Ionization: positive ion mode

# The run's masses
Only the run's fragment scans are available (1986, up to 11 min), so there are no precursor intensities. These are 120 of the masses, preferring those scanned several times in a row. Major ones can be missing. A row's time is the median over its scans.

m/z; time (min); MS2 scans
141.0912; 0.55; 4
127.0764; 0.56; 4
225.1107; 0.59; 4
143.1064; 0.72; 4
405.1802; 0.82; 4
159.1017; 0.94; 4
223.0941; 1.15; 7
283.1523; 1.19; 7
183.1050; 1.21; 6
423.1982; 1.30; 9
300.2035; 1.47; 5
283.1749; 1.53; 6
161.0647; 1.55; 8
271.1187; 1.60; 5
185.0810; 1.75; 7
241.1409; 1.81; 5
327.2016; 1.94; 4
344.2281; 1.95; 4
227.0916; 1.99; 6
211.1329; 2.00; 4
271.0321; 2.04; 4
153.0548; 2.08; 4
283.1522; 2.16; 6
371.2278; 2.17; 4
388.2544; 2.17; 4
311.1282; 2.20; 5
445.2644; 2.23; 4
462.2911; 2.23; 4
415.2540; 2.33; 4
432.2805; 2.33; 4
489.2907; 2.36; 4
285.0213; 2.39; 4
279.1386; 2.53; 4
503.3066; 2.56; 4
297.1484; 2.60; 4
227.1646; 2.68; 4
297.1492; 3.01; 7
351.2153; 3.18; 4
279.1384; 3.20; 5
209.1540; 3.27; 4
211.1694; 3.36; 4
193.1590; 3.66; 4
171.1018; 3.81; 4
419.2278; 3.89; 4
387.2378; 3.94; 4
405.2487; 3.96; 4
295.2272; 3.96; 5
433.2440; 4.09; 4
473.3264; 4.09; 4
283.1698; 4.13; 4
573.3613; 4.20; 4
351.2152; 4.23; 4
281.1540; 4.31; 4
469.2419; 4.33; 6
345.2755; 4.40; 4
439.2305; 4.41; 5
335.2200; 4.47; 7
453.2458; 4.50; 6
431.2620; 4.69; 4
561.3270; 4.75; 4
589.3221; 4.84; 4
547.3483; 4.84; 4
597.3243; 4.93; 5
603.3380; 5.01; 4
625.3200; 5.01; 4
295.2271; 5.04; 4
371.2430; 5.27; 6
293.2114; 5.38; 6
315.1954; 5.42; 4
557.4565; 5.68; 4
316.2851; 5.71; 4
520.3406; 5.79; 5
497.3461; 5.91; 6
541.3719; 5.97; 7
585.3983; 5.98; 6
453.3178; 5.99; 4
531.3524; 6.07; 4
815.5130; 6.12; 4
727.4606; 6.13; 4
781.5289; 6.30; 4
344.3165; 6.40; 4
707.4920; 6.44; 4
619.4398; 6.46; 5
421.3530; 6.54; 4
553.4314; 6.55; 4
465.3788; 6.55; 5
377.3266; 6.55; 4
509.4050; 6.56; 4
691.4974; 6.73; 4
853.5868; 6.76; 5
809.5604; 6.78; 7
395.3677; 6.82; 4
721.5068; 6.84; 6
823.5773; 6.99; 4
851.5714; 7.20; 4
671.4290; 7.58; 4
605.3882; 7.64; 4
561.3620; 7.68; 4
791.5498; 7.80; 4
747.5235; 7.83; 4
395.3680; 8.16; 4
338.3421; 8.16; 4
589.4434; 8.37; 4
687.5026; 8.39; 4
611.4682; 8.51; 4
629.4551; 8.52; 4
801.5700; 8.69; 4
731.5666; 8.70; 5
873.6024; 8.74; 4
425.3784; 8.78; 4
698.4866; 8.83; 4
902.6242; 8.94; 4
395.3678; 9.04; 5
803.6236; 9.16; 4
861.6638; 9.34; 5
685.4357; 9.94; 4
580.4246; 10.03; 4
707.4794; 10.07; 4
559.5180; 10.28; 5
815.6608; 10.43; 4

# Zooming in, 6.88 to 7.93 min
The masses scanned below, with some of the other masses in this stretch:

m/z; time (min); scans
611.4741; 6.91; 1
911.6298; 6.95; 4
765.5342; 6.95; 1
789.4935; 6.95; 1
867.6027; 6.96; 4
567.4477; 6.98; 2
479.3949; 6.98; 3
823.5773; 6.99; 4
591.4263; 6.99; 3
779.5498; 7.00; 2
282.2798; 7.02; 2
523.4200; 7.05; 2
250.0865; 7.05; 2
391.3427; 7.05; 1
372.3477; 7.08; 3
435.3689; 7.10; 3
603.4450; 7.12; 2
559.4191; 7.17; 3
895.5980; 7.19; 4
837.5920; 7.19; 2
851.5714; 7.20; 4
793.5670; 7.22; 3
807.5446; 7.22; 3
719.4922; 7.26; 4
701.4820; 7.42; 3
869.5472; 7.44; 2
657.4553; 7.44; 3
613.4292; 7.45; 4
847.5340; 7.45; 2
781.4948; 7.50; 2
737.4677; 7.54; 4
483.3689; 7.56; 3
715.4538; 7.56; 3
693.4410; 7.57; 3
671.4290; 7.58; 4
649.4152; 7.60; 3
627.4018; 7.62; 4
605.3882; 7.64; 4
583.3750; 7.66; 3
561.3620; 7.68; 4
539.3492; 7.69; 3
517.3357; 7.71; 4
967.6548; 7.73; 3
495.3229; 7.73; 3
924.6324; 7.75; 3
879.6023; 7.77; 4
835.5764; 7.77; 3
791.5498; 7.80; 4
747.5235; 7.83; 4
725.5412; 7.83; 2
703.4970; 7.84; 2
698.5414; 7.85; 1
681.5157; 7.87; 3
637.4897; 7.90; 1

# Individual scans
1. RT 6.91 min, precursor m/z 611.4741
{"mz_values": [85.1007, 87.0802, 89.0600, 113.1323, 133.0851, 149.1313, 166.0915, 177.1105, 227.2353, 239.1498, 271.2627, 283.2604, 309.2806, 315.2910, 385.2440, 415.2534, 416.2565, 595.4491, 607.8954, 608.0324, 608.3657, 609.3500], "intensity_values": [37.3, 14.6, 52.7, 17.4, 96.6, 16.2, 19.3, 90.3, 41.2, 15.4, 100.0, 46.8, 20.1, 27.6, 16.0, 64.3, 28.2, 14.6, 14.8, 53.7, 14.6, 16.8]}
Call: Ion formula probably C32H67O10+. This scan alone may not settle the call.

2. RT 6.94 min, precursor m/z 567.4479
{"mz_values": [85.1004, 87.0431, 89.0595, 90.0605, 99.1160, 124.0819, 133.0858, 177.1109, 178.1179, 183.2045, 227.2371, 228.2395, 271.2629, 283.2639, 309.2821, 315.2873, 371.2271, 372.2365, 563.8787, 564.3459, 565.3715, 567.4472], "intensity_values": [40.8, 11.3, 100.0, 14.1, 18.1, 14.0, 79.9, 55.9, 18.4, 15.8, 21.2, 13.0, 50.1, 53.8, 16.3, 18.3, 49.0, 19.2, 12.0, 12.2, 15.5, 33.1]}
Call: Ion C30H63O9+, likely [M+H]+ of C30H62O9; structure open. This scan alone may not settle the call. Estimated probability 0.75.
Peaks:
  85.1004 C6H13+
  87.0431 C4H7O2+
  89.0595 C4H9O2+
  99.1160 C7H15+
  133.0858 C6H13O3+
  177.1109 C8H17O4+
  227.2371 C15H31O+
  271.2629 C17H35O2+
  315.2873 C19H39O3+
  371.2271 C16H35O9+
  567.4472 C30H63O9+ precursor
Chance of each structure for C30H62O9 [M+H]+:
  CCCCCCCCCCCCCCOCCOCCOCCOCCOCCOCCOCCOCCO: 0.32
  not listed: 0.68

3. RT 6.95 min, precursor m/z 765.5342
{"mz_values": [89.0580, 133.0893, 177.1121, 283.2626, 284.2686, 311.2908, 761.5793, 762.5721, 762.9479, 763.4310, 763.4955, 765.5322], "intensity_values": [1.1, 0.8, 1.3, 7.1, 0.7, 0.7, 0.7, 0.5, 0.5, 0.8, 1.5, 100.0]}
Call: Ion formula probably C38H78NaO13+. This ion alone may not settle the call. Estimated probability 0.67.
Peaks:
  177.1121 C8H17O4+
  283.2626 C18H35O2+
  765.5322 C38H78NaO13+ precursor

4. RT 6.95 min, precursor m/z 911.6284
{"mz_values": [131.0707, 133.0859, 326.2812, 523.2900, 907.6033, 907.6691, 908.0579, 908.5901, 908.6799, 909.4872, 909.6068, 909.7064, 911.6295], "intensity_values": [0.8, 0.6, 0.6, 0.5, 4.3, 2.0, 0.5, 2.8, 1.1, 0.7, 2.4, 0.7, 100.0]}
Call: Fragments with one fitting formula: 133.0859 C6H13O3+, 131.0707 C6H11O3+.

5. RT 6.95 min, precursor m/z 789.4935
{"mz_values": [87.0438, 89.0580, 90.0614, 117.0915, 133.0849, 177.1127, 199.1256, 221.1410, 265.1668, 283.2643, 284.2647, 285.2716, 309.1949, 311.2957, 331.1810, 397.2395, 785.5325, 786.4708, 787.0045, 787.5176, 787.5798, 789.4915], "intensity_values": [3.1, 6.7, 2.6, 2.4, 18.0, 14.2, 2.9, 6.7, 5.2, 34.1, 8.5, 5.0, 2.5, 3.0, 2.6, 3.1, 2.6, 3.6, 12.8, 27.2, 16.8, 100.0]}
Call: Fragments with one fitting formula: 117.0915 C6H13O2+, 87.0438 C4H7O2+.

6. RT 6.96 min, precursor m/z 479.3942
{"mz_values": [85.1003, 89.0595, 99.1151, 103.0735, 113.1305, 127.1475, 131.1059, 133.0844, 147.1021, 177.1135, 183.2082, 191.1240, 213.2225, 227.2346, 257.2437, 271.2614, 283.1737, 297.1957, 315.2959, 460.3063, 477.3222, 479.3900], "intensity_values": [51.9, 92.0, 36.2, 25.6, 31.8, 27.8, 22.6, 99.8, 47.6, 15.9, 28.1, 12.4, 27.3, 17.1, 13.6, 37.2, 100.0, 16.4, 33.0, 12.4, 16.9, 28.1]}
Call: Ion formula probably C26H55O7+. This scan alone may not settle the call.

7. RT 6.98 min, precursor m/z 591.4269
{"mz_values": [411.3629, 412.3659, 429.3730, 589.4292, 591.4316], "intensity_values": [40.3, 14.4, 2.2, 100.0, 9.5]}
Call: Ion C35H59O7+, likely [M+H]+ of C35H58O7; structure open. Some main peaks are unassigned, so the spectrum may be mixed.

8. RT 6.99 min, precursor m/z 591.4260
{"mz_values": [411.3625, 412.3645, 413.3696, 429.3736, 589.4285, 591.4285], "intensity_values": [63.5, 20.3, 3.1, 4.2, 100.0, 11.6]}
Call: Ion C35H59O7+, likely [M+H]+ of C35H58O7; structure open. Some main peaks are unassigned, so the spectrum may be mixed.

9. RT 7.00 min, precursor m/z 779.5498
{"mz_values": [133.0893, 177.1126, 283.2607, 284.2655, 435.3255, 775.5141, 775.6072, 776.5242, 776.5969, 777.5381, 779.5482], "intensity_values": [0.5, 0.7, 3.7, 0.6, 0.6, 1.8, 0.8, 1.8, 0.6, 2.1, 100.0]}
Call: Ion formula probably C39H80NaO13+. This ion alone may not settle the call.

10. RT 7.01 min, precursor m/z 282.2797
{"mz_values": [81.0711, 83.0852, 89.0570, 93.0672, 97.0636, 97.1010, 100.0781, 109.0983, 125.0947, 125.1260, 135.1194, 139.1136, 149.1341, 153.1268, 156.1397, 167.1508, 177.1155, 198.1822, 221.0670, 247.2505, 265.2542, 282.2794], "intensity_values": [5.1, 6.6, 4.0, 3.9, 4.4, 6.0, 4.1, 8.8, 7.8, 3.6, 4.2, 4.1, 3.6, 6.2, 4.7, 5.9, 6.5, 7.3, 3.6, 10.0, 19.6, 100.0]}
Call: Composition C18H36NO+; not identified further.

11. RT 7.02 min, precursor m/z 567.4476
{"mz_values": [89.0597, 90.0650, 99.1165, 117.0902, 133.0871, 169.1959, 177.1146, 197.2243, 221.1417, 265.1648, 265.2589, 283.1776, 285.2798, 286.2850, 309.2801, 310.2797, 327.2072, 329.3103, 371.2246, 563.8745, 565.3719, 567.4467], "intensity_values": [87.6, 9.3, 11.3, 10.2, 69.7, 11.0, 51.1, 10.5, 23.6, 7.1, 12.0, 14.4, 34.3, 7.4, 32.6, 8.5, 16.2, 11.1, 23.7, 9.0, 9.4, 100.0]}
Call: Ion formula probably C30H63O9+. This scan alone may not settle the call.

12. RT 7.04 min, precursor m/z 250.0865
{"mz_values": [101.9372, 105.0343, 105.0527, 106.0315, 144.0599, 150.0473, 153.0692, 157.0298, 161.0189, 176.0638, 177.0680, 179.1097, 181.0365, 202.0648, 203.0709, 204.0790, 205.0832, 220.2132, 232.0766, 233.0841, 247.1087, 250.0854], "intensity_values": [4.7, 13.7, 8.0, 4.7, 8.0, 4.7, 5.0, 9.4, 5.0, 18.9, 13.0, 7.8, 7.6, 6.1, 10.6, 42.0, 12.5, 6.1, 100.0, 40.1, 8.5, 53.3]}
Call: Composition C16H12NO2+; not identified further. This scan alone may not settle the call.

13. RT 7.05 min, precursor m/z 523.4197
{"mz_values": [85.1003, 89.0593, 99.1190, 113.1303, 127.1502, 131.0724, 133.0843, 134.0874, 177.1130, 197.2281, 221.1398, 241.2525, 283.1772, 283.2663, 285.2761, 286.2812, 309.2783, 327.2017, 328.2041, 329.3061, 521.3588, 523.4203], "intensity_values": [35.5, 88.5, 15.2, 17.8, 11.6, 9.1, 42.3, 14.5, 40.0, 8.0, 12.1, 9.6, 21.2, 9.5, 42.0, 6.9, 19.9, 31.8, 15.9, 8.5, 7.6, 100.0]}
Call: Composition C28H59O8+; not identified further. This scan alone may not settle the call.

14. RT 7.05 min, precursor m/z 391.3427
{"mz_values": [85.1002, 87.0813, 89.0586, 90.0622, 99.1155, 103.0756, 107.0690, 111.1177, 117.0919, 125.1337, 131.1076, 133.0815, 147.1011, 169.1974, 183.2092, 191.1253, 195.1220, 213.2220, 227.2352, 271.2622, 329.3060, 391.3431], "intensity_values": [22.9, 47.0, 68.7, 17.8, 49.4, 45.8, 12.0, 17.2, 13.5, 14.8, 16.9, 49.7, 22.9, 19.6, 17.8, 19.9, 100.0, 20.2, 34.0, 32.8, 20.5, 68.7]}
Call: Ion formula probably C22H47O5+.

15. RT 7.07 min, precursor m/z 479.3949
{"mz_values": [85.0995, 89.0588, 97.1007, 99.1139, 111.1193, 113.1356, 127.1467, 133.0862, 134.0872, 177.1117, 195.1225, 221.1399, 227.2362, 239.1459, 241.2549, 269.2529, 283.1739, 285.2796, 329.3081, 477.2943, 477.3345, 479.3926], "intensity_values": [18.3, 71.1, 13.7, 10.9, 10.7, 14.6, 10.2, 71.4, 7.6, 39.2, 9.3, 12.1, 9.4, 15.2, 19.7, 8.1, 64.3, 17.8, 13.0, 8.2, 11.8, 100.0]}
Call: Ion C26H55O7+, likely [M+H]+ of C26H54O7; structure open. Estimated probability 0.95.
Peaks:
  97.1007 C7H13+
  195.1225 C8H19O5+
  227.2362 C15H31O+
  283.1739 C12H27O7+
  479.3926 C26H55O7+ precursor
Chance of each structure for C26H54O7 [M+H]+:
  3,6,9,12,15,18-Hexaoxadotriacontan-1-ol, CCCCCCCCCCCCCCOCCOCCOCCOCCOCCOCCO: 0.47
  not listed: 0.53

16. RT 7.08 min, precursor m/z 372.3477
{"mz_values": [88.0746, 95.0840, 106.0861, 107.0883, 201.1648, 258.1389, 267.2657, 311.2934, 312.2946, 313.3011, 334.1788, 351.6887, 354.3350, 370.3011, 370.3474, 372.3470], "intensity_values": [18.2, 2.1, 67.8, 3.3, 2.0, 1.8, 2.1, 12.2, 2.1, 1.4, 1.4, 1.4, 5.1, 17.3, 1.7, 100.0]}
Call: [M+H]+ of C22H45NO3; a weak lead is N,N-bis(2-hydroxyethyl)octadecanamide, CCCCCCCCCCCCCCCCCC(=O)N(CCO)CCO or something close to it. Estimated probability 0.62. Class: Fatty Acyls. This scan alone may not settle the call.
Peaks:
  88.0746 C4H10NO+
  106.0861 C4H12NO2+
  311.2934 C20H39O2+ (C2H7NO lost)
  354.3350 C22H44NO2+ (H2O lost)
  372.3470 C22H46NO3+ precursor

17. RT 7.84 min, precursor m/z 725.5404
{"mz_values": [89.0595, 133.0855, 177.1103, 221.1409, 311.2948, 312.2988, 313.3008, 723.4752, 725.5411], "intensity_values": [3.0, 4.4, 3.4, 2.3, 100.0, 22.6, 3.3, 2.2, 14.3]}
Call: [M+H]+ of C38H76O12; a weak lead is CCCCCCCCCCCCCCCCCC(=O)OCCOCCOCCOCCOCCOCCOCCOCCOCCOCCO or something close to it. Estimated probability 0.58.
Peaks:
  133.0855 C6H13O3+
  311.2948 C20H39O2+
  725.5411 C38H77O12+ precursor

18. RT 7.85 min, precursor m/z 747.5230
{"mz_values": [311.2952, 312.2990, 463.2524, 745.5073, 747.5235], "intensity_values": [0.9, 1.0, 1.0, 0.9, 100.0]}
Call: Comes out with scan 17, and the two masses fit one molecule, C38H76O12, as [M+H]+ there and [M+Na]+ here. That would make the ion C38H76NaO12+.

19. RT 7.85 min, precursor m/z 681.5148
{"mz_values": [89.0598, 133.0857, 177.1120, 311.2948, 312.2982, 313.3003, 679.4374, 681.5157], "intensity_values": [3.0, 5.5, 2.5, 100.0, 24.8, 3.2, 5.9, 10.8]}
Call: [M+H]+ of C36H72O11; a weak lead is CCCCCCCCCCCCCCCCCC(=O)OCCOCCOCCOCCOCCOCCOCCOCCOCCO or something close to it. Estimated probability 0.67.
Peaks:
  133.0857 C6H13O3+
  311.2948 C20H39O2+
  681.5157 C36H73O11+ precursor

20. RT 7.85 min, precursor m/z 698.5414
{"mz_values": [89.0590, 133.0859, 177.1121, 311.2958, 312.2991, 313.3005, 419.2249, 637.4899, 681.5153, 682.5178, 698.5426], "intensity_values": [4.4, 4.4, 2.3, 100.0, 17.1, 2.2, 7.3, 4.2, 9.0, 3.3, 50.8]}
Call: Appears at about the same time as scan 19, and together they fit one molecule, C36H72O11, as [M+H]+ there and [M+NH4]+ here. So this ion is probably C36H76NO11+.

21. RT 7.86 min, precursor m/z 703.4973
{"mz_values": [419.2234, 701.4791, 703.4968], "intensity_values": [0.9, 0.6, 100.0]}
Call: Elutes with scan 19, and the two masses fit one molecule, C36H72O11, as [M+H]+ there and [M+Na]+ here. The ion is then C36H72NaO11+.
Peaks:
  419.2234 C18H36NaO9+
  703.4968 C36H72NaO11+ precursor
Chance of each structure for C36H72O11 [M+Na]+:
  CCCCCCCCCCCCCCCCCC(=O)OCCOCCOCCOCCOCCOCCOCCOCCOCCO: 0.43
  not listed: 0.57

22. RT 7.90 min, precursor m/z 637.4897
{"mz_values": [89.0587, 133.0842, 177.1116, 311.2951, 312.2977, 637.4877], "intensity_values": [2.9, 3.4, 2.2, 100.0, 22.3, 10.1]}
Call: Ion formula probably C34H69O10+. This scan alone may not settle the call. Estimated probability 0.72.
Peaks:
  311.2951 C20H39O2+
  637.4877 C34H69O10+ precursor
Chance of each structure for C34H68O10 [M+H]+:
  CCCCCCCCCCCCCCCCCC(=O)OCCOCCOCCOCCOCCOCCOCCOCCO: 0.25
  CC(C)CCCCCCCCCCCCCCC(=O)OCCOCCOCCOCCOCCOCCOCCOCCO: 0.03
  not listed: 0.72

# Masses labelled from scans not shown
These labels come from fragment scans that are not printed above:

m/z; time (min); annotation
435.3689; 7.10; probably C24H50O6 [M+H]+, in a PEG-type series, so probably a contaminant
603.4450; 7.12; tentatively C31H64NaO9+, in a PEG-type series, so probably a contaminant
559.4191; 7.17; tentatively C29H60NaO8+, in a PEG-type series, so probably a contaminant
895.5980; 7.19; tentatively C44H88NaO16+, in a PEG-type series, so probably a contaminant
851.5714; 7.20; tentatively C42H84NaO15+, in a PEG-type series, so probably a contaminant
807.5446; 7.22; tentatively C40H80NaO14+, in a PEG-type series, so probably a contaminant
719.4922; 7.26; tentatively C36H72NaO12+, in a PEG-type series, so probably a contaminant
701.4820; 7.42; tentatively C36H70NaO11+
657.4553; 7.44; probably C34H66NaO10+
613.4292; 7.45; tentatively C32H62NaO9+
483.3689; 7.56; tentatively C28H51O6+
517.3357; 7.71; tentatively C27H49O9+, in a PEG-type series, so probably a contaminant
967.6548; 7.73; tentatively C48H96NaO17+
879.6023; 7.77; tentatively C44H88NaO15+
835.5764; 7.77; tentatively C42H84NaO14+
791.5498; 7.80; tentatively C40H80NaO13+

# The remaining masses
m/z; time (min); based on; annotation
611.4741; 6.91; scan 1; tentatively C32H67O10+, in a PEG-type series, so probably a contaminant
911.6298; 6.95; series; likely an ethoxylated polymer, in a series 44.026 Da apart in neutral mass
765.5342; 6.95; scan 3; tentatively C38H78NaO13+
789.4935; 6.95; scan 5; no label
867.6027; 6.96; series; likely an ethoxylated polymer, in a series 44.026 Da apart in neutral mass
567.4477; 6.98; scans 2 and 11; probably C30H62O9 [M+H]+, in a PEG-type series, so probably a contaminant
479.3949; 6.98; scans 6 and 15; probably C26H54O7 [M+H]+, in a PEG-type series, so probably a contaminant
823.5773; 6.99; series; likely an ethoxylated polymer, in a series 44.026 Da apart in neutral mass
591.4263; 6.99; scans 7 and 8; probably C35H58O7 [M+H]+ (the spectrum may be mixed)
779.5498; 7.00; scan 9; tentatively C39H80NaO13+, in a PEG-type series, so probably a contaminant
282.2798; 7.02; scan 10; probably C18H36NO+
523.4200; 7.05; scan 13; probably C28H59O8+, in a PEG-type series, so probably a contaminant
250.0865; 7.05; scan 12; probably C16H12NO2+
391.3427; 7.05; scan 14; tentatively C22H47O5+, in a PEG-type series, so probably a contaminant
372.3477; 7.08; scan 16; tentatively N,N-bis(2-hydroxyethyl)octadecanamide or an isomer, C22H45NO3 [M+H]+, usually a lab contaminant
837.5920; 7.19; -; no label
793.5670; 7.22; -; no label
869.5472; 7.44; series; likely an ethoxylated polymer, in a series 44.026 Da apart in neutral mass
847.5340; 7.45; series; likely an ethoxylated polymer, in a series 44.026 Da apart in neutral mass
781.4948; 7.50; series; likely an ethoxylated polymer, in a series 44.026 Da apart in neutral mass
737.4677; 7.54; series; likely an ethoxylated polymer, in a series 44.026 Da apart in neutral mass
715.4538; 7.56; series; likely an ethoxylated polymer, in a series 44.026 Da apart in neutral mass
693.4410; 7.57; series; likely an ethoxylated polymer, in a series 44.026 Da apart in neutral mass
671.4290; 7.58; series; likely an ethoxylated polymer, in a series 44.026 Da apart in neutral mass
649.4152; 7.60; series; likely an ethoxylated polymer, in a series 44.026 Da apart in neutral mass
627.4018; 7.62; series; likely an ethoxylated polymer, in a series 44.026 Da apart in neutral mass
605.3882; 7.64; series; likely an ethoxylated polymer, in a series 44.026 Da apart in neutral mass
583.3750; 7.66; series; likely an ethoxylated polymer, in a series 44.026 Da apart in neutral mass
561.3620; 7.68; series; likely an ethoxylated polymer, in a series 44.026 Da apart in neutral mass
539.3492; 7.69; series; likely an ethoxylated polymer, in a series 44.026 Da apart in neutral mass
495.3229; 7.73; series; likely an ethoxylated polymer, in a series 44.026 Da apart in neutral mass
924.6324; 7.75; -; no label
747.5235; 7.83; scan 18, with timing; probably [M+Na]+ of the molecule that gives 725.5412 (C38H76O12), usually a lab contaminant
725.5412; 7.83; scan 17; tentatively CCCCCCCCCCCCCCCCCC(=O)OCCOCCOCCOCCOCCOCCOCCOCCOCCOCCO or an isomer, C38H76O12 [M+H]+, usually a lab contaminant
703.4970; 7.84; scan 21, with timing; probably [M+Na]+ of the molecule that gives 681.5157 (C36H72O11), usually a lab contaminant
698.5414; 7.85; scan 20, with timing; probably [M+NH4]+ of the molecule that gives 681.5157 (C36H72O11), usually a lab contaminant
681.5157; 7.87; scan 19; tentatively CCCCCCCCCCCCCCCCCC(=O)OCCOCCOCCOCCOCCOCCOCCOCCOCCO or an isomer, C36H72O11 [M+H]+, usually a lab contaminant
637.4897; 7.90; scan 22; tentatively C34H69O10+

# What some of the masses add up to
- At 7.83 min, 2 masses probably come from one molecule, tentatively CCCCCCCCCCCCCCCCCC(=O)OCCOCCOCCOCCOCCOCCOCCOCCOCCOCCO or an isomer (C38H76O12), usually a lab contaminant: 725.5412 [M+H]+ and 747.5235 [M+Na]+.
- At 7.87 min, 3 masses probably come from one molecule, tentatively CCCCCCCCCCCCCCCCCC(=O)OCCOCCOCCOCCOCCOCCOCCOCCOCCO or an isomer (C36H72O11), usually a lab contaminant: 681.5157 [M+H]+, 703.4970 [M+Na]+ and 698.5414 [M+NH4]+.